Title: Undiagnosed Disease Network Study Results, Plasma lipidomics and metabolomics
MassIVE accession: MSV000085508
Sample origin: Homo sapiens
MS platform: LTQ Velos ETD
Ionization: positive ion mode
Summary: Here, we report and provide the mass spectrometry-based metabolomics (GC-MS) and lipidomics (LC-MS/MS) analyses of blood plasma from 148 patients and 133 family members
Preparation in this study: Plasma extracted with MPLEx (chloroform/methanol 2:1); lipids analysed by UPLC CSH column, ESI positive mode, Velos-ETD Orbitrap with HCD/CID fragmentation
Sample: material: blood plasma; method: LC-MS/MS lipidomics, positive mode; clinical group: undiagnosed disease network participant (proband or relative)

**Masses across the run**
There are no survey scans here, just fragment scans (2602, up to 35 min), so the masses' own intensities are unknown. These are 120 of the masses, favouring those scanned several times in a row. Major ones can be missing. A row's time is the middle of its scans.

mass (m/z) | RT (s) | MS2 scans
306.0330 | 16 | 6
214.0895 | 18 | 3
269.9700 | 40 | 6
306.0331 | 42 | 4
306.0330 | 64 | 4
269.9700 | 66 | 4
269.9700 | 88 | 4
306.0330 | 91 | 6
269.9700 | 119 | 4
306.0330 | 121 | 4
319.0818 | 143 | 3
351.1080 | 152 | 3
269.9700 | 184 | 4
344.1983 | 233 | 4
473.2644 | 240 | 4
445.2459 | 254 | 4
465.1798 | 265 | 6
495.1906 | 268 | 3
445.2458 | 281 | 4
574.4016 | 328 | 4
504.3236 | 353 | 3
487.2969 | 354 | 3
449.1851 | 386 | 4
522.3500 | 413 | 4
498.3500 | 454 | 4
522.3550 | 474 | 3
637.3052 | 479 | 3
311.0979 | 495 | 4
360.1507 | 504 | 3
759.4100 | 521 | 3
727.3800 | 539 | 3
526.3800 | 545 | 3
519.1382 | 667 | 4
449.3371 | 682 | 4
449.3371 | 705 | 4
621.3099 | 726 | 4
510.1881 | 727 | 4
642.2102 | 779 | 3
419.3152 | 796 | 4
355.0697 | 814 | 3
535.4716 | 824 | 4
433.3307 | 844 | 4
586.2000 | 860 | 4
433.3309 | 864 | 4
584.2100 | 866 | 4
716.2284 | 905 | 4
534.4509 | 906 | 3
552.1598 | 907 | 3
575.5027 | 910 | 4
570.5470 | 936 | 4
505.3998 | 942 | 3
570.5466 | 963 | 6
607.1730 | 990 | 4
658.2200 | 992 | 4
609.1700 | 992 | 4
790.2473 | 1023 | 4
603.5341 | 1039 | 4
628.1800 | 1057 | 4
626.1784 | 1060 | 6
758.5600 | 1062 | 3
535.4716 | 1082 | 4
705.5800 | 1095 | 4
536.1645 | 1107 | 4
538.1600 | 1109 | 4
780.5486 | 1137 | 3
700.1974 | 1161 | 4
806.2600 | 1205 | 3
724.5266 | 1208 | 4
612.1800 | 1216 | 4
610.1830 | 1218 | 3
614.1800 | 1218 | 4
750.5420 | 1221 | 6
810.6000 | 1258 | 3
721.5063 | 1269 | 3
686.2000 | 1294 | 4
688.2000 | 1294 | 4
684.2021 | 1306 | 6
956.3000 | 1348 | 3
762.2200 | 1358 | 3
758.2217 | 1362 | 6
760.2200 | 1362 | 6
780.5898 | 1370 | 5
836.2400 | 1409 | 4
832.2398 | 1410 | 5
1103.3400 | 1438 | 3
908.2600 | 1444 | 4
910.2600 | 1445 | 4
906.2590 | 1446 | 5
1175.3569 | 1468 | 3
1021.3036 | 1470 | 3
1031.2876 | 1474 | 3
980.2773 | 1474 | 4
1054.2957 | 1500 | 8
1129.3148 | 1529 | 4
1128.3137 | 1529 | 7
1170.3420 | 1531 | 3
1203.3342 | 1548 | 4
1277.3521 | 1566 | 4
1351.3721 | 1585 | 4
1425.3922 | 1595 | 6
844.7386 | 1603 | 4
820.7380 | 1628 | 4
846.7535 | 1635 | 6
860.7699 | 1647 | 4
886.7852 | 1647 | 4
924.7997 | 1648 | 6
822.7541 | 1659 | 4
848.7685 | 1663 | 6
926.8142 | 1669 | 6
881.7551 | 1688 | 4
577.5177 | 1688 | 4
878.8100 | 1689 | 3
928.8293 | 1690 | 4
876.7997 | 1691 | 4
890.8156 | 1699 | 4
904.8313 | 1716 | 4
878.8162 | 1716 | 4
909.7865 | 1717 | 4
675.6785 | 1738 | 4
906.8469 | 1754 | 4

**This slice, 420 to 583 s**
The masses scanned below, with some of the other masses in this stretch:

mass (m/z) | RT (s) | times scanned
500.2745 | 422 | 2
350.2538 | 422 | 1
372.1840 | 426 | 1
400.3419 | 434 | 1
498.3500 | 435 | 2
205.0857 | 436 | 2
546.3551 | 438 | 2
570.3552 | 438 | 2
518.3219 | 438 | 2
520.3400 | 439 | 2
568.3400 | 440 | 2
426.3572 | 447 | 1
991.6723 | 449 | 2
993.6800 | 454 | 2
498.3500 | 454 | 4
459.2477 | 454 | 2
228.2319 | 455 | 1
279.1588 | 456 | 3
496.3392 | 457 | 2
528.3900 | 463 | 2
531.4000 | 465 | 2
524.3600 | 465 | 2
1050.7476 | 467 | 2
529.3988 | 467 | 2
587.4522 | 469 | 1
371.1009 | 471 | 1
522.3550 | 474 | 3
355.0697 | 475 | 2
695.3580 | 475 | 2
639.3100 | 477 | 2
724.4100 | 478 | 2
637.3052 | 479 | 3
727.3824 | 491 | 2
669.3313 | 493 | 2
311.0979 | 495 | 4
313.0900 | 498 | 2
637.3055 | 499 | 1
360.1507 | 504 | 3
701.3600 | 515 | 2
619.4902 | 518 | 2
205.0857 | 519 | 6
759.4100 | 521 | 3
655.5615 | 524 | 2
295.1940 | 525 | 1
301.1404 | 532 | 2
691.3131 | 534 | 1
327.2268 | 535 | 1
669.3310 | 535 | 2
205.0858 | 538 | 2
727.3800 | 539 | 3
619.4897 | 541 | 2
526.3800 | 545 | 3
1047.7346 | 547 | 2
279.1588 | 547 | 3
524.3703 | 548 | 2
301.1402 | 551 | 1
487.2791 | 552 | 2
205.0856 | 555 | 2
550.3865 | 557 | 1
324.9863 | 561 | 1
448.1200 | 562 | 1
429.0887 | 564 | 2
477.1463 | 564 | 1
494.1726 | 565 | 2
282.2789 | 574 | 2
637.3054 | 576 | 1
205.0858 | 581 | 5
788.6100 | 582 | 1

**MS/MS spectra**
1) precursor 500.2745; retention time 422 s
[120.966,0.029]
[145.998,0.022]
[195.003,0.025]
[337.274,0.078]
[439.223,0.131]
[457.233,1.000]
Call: A weak lead: LPE 18:2, C23H44NO7P, [M+Na]+. Confidence 0.53.
Peak assignments: 337.274 = C21H37O3+ | 439.223 = C21H37NaO6P+ | 457.233 = C21H39NaO7P+

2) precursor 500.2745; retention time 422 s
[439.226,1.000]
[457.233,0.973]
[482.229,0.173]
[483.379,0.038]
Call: The ion is C23H44NNaO7P+. A better scan would help confirm this.

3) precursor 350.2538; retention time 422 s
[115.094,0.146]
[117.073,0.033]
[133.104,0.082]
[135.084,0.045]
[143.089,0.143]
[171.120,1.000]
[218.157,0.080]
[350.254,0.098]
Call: Ranked ion formulas (unconfirmed): C18H40NOS2+ 0.15. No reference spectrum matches.

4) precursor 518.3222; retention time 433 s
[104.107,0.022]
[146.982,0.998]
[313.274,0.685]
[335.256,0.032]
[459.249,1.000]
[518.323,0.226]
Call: A weak lead: LPC 16:0, C24H50NO7P, [M+Na]+. Confidence 0.64.
Peak assignments: 146.982 = C2H5NaO4P+ | 313.274 = C19H37O3+ | 459.249 = C21H41NaO7P+ | 518.323 = precursor

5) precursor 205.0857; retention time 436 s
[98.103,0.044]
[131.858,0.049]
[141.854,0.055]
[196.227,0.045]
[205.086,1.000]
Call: Ion formula probably C12H13O3+.

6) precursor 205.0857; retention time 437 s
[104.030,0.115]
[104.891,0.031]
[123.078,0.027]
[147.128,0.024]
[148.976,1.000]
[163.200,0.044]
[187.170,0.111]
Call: Ion formula probably C12H13O3+. A better scan would help confirm this. Some main peaks are unassigned, so the spectrum may be mixed.

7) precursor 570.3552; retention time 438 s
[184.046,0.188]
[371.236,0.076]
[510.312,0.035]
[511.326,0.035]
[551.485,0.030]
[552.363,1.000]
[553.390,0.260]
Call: The ion is C30H53NO7P+. A better scan would help confirm this. Some main peaks are unassigned, so the spectrum may be mixed.

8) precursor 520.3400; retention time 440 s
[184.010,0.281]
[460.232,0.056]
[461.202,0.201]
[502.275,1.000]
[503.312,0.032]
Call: The ion is C26H51NO7P+. A better scan would help confirm this. Some main peaks are unassigned, so the spectrum may be mixed.

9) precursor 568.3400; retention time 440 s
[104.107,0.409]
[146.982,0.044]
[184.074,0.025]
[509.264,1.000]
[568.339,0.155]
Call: Likely formula C28H52NO7P ([M+Na]+, ion C28H52NNaO7P+). Confidence 0.92.
Peak assignments: 104.107 = C5H14NO+ | 146.982 = C2H5NaO4P+ | 509.264 = C25H43NaO7P+ | 568.339 = precursor

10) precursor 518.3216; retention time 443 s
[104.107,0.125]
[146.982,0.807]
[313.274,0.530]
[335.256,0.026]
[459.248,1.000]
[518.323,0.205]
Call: A weak lead: LPC 16:0, C24H50NO7P, [M+Na]+. Confidence 0.64.
Peak assignments: 104.107 = C5H14NO+ | 146.982 = C2H5NaO4P+ | 313.274 = C19H37O3+ | 459.248 = C21H41NaO7P+ | 518.323 = precursor

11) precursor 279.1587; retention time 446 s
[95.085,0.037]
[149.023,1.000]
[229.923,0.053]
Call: [M+H]+ of C16H22O4; a weak lead is Dibutyl phthalate, CCCCOC(=O)c1ccccc1C(=O)OCCCC or something close to it. Confidence 0.52.
Peak assignments: 149.023 = C8H5O3+

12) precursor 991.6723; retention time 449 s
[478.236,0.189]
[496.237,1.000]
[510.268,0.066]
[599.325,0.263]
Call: The ion is C48H101N2O14P2+. A better scan would help confirm this. Confidence 0.95.
Peak assignments: 478.236 = C25H37NO6P+

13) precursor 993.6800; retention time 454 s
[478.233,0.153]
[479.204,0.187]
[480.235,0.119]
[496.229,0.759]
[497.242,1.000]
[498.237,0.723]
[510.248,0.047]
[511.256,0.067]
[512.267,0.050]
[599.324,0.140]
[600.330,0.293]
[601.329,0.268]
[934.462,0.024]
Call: Ion formula probably C48H101N2O14P2+. What was isolated is the M+2 isotope of that ion. Confidence 0.74.

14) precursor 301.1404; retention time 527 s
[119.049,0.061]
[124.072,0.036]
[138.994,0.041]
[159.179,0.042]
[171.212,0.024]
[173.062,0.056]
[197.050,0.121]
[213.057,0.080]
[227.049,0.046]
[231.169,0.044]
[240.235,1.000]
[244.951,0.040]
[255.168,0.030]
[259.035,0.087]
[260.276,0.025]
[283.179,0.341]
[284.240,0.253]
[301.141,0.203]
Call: The ion is C16H22NaO4+. This ion alone may not settle the call. Some main peaks are unassigned, so the spectrum may be mixed.

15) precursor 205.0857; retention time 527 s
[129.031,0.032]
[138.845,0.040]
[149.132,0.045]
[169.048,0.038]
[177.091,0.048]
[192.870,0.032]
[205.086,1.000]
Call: Ion formula probably C12H13O3+.

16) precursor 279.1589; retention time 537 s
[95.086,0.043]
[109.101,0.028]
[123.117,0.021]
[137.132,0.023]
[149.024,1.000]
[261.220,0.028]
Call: [M+H]+ of C16H22O4; a weak lead is Dibutyl phthalate, CCCCOC(=O)c1ccccc1C(=O)OCCCC or something close to it. Confidence 0.52.
Peak assignments: 95.086 = C7H11+ | 149.024 = C8H5O3+

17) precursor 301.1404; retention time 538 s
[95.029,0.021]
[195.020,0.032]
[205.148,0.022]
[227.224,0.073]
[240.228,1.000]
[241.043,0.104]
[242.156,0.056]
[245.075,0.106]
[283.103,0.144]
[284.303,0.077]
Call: Ion formula probably C16H22NaO4+. A better scan would help confirm this. Some main peaks are unassigned, so the spectrum may be mixed.

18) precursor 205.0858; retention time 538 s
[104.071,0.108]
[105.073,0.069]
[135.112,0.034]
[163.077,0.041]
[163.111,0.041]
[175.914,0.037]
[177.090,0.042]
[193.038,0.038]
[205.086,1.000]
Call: The ion is C12H13O3+. A better scan would help confirm this.

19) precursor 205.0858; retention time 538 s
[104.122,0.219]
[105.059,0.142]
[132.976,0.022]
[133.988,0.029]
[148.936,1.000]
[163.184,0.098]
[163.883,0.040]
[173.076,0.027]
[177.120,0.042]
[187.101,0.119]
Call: The ion is C12H13O3+. A better scan would help confirm this. Some main peaks are unassigned, so the spectrum may be mixed.

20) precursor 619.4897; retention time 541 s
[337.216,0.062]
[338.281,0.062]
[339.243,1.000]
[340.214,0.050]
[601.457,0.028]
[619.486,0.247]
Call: Ion formula probably C36H68NaO6+. A better scan would help confirm this. Some main peaks are unassigned, so the spectrum may be mixed.

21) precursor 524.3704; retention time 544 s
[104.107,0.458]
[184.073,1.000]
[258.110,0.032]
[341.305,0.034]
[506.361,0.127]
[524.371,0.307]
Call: Lipid: LPC 18:0 (C26H54NO7P, [M+H]+).
Peak assignments: 104.107 = C5H14NO+ | 184.073 = C5H15NO4P+ | 506.361 = C26H53NO6P+ | 524.371 = precursor

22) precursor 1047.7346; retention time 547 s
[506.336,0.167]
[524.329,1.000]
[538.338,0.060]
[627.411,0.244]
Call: Appears at about the same time as scan 21, and the two masses fit one molecule, C26H54NO7P, as [M+H]+ there and [2M+H]+ here. So this ion is probably C52H109N2O14P2+.

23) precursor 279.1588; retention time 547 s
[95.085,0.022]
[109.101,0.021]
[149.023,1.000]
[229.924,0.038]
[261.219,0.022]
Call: [M+H]+ of C16H22O4; a weak lead is Dibutyl phthalate, CCCCOC(=O)c1ccccc1C(=O)OCCCC or something close to it. Confidence 0.52.
Peak assignments: 149.023 = C8H5O3+

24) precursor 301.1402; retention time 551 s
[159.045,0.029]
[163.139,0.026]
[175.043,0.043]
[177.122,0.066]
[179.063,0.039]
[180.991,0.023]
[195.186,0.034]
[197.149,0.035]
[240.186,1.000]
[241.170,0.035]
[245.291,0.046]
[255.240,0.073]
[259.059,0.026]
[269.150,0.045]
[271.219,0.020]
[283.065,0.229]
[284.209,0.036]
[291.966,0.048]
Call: Ion formula probably C16H22NaO4+. A better scan would help confirm this. Some main peaks are unassigned, so the spectrum may be mixed.

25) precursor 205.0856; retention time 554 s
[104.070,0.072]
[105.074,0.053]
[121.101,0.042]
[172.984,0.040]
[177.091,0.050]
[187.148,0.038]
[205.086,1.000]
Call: Ion formula probably C12H13O3+. A better scan would help confirm this.

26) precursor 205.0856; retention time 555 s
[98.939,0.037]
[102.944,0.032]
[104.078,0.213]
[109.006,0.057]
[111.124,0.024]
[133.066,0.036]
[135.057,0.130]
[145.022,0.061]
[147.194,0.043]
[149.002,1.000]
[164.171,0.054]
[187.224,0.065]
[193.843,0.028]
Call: Ion formula probably C12H13O3+. A better scan would help confirm this. Some main peaks are unassigned, so the spectrum may be mixed.

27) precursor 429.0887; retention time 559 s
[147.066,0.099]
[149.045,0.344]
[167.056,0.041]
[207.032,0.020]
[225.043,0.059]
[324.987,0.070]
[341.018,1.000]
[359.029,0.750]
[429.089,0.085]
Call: Likely siloxane background ion. Confidence 0.95.

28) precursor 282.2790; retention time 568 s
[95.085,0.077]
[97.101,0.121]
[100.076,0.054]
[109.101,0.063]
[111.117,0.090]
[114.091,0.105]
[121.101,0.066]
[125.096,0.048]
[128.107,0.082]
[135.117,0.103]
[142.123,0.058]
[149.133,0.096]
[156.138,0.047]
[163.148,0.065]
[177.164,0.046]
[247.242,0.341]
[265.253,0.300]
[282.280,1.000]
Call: A weak lead: FA 18:1 amide, C18H35NO, [M+H]+. Confidence 0.50.
Peak assignments: 95.085 = C7H11+ | 97.101 = C7H13+ | 100.076 = C5H10NO+ | 109.101 = C8H13+ | 111.117 = C8H15+ | 114.091 = C6H12NO+ | 121.101 = C9H13+ | 125.096 = C8H13O+ | 128.107 = C7H14NO+ | 135.117 = C10H15+ | 142.123 = C8H16NO+ | 149.133 = C11H17+ | 156.138 = C9H18NO+ | 247.242 = C18H31+ | 265.253 = C18H33O+ | 282.280 = precursor

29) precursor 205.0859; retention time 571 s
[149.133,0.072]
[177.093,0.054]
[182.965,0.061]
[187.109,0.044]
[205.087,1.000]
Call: Ion formula probably C12H13O3+. A better scan would help confirm this.

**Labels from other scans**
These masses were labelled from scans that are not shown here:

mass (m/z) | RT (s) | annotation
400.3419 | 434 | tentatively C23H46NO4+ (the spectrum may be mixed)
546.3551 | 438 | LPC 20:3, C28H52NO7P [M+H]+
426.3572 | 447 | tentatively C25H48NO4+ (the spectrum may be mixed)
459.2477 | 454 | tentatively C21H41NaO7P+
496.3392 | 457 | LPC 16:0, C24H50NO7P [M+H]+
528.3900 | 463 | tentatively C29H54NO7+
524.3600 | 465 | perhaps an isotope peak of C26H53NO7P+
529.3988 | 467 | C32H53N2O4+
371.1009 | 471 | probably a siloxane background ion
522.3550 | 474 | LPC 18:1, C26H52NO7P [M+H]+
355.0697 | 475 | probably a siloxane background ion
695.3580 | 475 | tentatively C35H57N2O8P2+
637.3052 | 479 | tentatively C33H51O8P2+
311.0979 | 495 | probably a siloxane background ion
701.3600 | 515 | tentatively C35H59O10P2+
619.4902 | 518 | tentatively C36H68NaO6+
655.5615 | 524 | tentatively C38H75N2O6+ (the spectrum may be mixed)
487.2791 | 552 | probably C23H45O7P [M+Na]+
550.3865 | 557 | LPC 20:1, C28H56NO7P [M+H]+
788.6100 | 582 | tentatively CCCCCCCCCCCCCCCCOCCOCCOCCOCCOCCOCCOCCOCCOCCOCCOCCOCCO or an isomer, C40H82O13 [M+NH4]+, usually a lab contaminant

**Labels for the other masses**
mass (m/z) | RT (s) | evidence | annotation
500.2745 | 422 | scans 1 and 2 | tentatively LPE 18:2, C23H44NO7P [M+Na]+
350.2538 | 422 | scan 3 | unknown
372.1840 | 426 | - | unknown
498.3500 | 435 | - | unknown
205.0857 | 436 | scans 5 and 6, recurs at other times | tentatively C12H13O3+ (perhaps background, or a peak's tail)
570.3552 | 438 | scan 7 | probably C30H53NO7P+ (the spectrum may be mixed)
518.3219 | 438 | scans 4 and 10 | tentatively LPC 16:0, C24H50NO7P [M+Na]+
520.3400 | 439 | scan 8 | probably C26H51NO7P+ (the spectrum may be mixed)
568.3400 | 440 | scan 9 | probably C28H52NO7P [M+Na]+
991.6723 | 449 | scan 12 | probably C48H101N2O14P2+
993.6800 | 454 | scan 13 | perhaps an isotope peak of C48H101N2O14P2+
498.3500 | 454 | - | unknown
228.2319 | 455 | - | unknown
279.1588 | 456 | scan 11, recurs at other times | tentatively Dibutyl phthalate or an isomer, C16H22O4 [M+H]+, usually a lab contaminant (perhaps background, or a peak's tail)
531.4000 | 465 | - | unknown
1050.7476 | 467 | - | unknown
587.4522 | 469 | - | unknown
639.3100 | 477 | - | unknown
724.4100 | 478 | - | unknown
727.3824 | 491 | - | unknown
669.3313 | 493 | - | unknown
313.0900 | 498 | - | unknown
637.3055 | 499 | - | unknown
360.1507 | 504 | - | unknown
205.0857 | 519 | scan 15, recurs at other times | tentatively C12H13O3+ (perhaps background, or a peak's tail)
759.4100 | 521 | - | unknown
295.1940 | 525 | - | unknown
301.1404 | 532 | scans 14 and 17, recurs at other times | probably C16H22NaO4+ (the spectrum may be mixed) (perhaps background, or a peak's tail)
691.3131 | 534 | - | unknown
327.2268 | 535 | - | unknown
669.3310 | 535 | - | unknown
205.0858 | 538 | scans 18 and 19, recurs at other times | probably C12H13O3+ (perhaps background, or a peak's tail)
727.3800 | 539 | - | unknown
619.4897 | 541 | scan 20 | tentatively C36H68NaO6+ (the spectrum may be mixed)
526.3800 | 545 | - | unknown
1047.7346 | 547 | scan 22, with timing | probably [2M+H]+ of the molecule that gives 524.3703 (LPC 18:0)
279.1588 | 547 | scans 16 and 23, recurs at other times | tentatively Dibutyl phthalate or an isomer, C16H22O4 [M+H]+, usually a lab contaminant (perhaps background, or a peak's tail)
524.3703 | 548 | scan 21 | LPC 18:0, C26H54NO7P [M+H]+
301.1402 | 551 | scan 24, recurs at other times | tentatively C16H22NaO4+ (the spectrum may be mixed) (perhaps background, or a peak's tail)
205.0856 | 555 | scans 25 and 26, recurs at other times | tentatively C12H13O3+ (perhaps background, or a peak's tail)
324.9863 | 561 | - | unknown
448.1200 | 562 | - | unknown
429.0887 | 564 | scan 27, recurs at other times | probably a siloxane background ion (perhaps background, or a peak's tail)
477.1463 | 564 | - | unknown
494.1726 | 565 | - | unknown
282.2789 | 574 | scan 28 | tentatively FA 18:1 amide, C18H35NO [M+H]+, usually a lab contaminant
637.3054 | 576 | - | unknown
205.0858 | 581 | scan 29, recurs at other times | tentatively C12H13O3+ (perhaps background, or a peak's tail)

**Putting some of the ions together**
- At 548 s, 2 masses probably come from one molecule, LPC 18:0 (C26H54NO7P): 524.3703 [M+H]+ and 1047.7346 [2M+H]+.